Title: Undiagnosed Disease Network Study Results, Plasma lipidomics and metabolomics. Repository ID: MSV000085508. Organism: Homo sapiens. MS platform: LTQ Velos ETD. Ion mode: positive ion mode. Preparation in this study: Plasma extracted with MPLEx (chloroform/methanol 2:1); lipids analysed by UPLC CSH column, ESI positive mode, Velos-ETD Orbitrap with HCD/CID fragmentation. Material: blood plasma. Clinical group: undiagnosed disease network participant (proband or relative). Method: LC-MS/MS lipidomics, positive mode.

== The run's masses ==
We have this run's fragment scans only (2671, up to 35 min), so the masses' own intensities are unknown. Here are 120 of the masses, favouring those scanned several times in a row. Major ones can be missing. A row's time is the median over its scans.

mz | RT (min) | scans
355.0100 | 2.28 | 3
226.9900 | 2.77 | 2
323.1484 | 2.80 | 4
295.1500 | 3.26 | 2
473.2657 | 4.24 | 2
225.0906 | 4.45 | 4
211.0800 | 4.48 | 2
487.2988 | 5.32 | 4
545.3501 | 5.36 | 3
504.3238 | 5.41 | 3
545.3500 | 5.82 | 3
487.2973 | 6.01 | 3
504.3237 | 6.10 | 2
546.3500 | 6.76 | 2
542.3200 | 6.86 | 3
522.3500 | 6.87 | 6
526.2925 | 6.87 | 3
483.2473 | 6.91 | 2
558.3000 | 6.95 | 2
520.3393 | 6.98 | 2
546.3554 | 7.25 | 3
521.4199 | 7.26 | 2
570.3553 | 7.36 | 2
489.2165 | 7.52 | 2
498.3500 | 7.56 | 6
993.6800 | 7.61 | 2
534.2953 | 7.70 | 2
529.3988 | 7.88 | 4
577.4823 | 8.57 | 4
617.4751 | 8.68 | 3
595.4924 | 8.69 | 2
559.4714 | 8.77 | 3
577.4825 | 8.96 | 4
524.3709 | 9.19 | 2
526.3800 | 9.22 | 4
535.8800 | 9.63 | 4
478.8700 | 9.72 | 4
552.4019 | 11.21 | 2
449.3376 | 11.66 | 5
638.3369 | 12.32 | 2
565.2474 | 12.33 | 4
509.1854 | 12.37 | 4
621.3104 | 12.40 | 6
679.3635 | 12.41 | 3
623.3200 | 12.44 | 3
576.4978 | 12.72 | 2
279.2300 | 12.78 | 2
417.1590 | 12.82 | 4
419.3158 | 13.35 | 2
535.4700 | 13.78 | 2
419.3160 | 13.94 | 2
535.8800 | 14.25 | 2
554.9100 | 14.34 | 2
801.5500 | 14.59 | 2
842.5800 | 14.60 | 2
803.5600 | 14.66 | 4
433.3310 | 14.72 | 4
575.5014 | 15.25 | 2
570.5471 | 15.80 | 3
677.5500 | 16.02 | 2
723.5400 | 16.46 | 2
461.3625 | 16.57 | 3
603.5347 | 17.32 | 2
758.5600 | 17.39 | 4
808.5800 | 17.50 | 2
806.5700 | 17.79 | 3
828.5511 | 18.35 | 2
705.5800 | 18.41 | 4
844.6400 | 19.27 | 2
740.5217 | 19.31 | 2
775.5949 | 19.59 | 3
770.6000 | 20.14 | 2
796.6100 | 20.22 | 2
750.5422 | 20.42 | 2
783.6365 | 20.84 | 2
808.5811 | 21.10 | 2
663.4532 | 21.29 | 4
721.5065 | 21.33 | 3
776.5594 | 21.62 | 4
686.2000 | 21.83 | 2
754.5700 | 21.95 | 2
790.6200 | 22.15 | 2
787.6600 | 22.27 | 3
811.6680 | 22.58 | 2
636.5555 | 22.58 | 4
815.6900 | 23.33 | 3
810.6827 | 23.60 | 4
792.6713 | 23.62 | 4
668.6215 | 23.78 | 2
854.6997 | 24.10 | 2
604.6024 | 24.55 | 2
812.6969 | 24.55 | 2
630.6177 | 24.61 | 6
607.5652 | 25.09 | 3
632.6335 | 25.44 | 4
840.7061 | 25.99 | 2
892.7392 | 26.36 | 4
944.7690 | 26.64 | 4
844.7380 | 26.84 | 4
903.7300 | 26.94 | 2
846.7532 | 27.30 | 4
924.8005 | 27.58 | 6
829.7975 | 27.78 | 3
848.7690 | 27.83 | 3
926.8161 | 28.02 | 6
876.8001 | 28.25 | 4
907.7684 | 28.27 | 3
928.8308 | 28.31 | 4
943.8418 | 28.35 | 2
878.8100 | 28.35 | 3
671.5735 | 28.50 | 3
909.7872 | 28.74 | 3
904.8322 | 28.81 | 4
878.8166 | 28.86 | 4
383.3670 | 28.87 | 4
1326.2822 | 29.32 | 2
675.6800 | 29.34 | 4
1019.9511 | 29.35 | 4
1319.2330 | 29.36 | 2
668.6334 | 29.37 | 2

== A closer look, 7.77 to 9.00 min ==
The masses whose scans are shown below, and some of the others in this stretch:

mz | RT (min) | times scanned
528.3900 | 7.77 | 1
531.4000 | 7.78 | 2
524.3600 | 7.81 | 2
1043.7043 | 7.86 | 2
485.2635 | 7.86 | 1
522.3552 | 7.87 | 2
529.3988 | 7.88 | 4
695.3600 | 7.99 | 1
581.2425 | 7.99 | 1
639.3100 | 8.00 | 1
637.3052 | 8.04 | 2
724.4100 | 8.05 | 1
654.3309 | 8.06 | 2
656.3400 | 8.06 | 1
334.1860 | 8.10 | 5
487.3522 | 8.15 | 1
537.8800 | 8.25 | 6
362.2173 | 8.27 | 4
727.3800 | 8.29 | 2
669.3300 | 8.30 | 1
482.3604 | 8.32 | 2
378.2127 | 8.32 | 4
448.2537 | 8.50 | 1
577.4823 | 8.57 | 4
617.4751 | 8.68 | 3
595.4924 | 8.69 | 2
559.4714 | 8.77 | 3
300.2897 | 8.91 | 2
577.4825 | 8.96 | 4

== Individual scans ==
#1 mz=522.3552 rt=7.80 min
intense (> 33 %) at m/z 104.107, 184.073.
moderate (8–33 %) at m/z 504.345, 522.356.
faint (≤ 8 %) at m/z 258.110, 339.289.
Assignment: lysophosphatidylcholine; LPC 18:1; C26H52NO7P; [M+H]+. Double-bond position and branching are not determined.
Peak formulas, by exact mass: 104.107 = C5H14NO+; 184.073 = C5H15NO4P+; 504.345 = C26H51NO6P+; 522.356 = C26H53NO7P+ precursor

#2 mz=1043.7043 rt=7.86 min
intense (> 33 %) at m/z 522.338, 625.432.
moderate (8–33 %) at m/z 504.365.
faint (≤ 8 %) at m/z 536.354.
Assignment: Elutes with scan 1, and together they fit one molecule, C26H52NO7P, as [M+H]+ there and [2M+H]+ here. So this ion is probably C52H105N2O14P2+.

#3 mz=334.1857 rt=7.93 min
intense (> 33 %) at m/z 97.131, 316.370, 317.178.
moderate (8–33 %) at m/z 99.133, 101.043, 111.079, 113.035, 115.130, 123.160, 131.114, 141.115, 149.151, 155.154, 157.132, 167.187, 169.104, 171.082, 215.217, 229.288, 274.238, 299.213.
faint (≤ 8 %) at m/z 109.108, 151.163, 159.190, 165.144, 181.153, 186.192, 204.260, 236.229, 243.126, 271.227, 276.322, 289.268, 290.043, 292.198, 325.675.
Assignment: Ion formula C15H28NO7+; adduct and structure open. A better scan would help confirm this.

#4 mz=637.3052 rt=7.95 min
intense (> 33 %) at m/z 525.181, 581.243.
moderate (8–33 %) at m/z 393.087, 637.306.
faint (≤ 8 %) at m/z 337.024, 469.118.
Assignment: Best ion formula, uncertain: C33H51O8P2+. This ion alone may not settle the call. (p = 0.71).
Peak formulas, by exact mass: 337.024 = C11H15O8P2+; 393.087 = C15H23O8P2+; 469.118 = C21H27O8P2+; 525.181 = C25H35O8P2+; 581.243 = C29H43O8P2+; 637.306 = C33H51O8P2+ precursor

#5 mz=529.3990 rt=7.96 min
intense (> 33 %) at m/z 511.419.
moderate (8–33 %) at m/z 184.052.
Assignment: Best ion formula, uncertain: C32H53N2O4+. A better scan would help confirm this. Much of the strong signal is not assigned to this ion.

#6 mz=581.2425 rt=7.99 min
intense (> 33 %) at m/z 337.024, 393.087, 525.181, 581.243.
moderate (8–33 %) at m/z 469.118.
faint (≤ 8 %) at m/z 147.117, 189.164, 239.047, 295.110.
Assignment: Neutral losses: C4H8 to 525.181. Fragments with one fitting formula: 147.117 C11H15+. Tentative formulas, best first: C29H43O8P2+, score 0.16. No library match.

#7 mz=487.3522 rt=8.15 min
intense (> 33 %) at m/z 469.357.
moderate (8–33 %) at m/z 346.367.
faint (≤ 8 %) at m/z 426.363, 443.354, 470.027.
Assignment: Best ion formula, uncertain: C29H47N2O4+. A better scan would help confirm this. Much of the strong signal is not assigned to this ion.

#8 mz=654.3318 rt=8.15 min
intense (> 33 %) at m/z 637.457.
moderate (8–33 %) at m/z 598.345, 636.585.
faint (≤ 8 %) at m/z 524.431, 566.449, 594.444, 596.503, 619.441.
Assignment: Best ion formula, uncertain: C33H54NO8P2+. A better scan would help confirm this. Much of the strong signal is not assigned to this ion.

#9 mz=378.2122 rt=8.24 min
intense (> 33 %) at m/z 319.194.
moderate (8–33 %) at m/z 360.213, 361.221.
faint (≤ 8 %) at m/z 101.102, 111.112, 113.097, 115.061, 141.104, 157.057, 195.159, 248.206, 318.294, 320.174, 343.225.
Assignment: Best ion formula, uncertain: C17H32NO8+. A better scan would help confirm this. Much of the strong signal is not assigned to this ion.

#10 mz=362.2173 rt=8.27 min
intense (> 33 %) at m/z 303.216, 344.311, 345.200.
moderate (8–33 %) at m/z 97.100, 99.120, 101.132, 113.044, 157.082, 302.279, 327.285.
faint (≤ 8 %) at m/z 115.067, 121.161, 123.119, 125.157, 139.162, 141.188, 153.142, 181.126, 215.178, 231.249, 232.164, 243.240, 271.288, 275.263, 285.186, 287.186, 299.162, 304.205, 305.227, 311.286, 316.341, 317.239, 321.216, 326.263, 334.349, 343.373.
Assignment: Ion formula C17H32NO7+; adduct and structure open. A better scan would help confirm this.

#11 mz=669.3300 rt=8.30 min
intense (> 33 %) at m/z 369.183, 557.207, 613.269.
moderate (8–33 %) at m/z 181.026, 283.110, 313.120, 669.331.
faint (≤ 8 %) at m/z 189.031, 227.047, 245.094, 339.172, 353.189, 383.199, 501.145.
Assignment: Neutral losses: C4H8 to 613.269. Tentative formulas, best first: C34H55O9P2+, score 0.10. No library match.

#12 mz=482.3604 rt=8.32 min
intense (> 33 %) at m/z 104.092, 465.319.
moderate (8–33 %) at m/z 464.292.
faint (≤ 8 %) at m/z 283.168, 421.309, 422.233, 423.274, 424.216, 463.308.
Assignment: Best ion formula, uncertain: C24H53NO6P+. A better scan would help confirm this.

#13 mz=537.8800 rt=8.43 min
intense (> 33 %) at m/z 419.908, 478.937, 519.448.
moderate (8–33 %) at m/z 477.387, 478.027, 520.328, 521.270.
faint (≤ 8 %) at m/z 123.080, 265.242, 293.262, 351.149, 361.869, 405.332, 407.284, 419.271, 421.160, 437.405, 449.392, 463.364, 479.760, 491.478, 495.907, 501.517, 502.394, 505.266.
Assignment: Likely inorganic or metal-containing ion. A better scan would help confirm this. (p = 0.78)

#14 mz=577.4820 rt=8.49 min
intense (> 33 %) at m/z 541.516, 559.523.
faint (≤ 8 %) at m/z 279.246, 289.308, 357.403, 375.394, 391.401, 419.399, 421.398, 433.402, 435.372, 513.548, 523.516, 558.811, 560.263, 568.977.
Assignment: Ion formula C36H65O5+; adduct and structure open. A better scan would help confirm this. Much of the strong signal is not assigned to this ion.

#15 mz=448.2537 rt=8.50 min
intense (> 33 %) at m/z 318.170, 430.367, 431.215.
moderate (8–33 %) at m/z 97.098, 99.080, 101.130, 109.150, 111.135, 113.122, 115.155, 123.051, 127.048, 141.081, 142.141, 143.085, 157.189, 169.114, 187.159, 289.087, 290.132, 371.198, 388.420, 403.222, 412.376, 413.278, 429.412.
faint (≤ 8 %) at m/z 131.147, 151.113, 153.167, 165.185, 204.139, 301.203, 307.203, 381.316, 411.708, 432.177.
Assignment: Best ion formula, uncertain: C21H38NO9+.

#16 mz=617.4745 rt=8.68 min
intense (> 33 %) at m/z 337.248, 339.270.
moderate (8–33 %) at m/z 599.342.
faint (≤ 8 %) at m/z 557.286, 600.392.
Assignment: Best ion formula, uncertain: C36H66NaO6+. A better scan would help confirm this.

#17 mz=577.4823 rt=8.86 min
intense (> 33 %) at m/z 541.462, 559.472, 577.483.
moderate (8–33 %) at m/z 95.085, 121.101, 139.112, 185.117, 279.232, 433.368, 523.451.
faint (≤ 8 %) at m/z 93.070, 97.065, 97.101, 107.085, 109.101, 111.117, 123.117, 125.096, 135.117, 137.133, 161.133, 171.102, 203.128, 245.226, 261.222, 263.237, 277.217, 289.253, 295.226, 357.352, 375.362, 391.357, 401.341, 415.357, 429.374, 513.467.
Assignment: Ion formula C36H65O5+; adduct and structure open. (p = 0.99).
Peak formulas, by exact mass: 95.085 = C7H11+; 97.101 = C7H13+; 107.085 = C8H11+; 109.101 = C8H13+; 111.117 = C8H15+; 121.101 = C9H13+; 123.117 = C9H15+; 125.096 = C8H13O+; 135.117 = C10H15+; 137.133 = C10H17+; 139.112 = C9H15O+; 161.133 = C12H17+; 171.102 = C9H15O3+; 185.117 = C10H17O3+; 203.128 = C10H19O4+; 245.226 = C18H29+; 261.222 = C18H29O+; 263.237 = C18H31O+; 277.217 = C18H29O2+; 279.232 = C18H31O2+; 289.253 = C20H33O+; 295.226 = C18H31O3+; 357.352 = C26H45+; 375.362 = C26H47O+; 391.357 = C26H47O2+; 401.341 = C27H45O2+; 415.357 = C28H47O2+; 429.374 = C29H49O2+; 433.368 = C28H49O3+; 513.467 = C35H61O2+; 523.451 = C36H59O2+; 541.462 = C36H61O3+; 559.472 = C36H63O4+; 577.483 = C36H65O5+ precursor

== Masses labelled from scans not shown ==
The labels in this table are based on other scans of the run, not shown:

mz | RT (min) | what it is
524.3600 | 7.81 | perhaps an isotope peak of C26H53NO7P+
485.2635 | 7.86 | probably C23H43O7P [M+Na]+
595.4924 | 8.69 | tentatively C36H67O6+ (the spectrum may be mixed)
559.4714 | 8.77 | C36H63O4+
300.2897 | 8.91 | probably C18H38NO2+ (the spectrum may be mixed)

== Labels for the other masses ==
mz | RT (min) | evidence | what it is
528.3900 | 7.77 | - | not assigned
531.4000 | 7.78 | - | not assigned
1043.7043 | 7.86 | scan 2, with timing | probably [2M+H]+ of the molecule that gives 522.3552 (LPC 18:1)
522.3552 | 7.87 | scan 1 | LPC 18:1, C26H52NO7P [M+H]+
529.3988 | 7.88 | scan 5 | tentatively C32H53N2O4+ (the spectrum may be mixed)
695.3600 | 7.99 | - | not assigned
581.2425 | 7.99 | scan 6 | not assigned
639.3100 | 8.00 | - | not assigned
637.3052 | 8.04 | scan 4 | tentatively C33H51O8P2+
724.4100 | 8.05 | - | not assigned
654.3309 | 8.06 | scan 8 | tentatively C33H54NO8P2+ (the spectrum may be mixed)
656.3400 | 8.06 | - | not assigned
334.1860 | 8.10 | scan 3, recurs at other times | probably C15H28NO7+ (perhaps background, or a peak's tail)
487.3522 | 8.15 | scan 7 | tentatively C29H47N2O4+ (the spectrum may be mixed)
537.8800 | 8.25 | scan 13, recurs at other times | probably an inorganic or metal-containing ion (perhaps background, or a peak's tail)
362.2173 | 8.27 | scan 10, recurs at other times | probably C17H32NO7+ (perhaps background, or a peak's tail)
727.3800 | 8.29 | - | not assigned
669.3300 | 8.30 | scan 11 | not assigned
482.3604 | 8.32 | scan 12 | tentatively C24H53NO6P+
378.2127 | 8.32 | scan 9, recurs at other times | tentatively C17H32NO8+ (the spectrum may be mixed) (perhaps background, or a peak's tail)
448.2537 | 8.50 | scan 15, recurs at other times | tentatively C21H38NO9+ (perhaps background, or a peak's tail)
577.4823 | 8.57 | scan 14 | probably C36H65O5+ (the spectrum may be mixed)
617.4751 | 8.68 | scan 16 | tentatively C36H66NaO6+
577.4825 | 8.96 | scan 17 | C36H65O5+

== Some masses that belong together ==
- At 7.87 min, 2 masses probably come from one molecule, LPC 18:1 (C26H52NO7P): 522.3552 [M+H]+ and 1043.7043 [2M+H]+.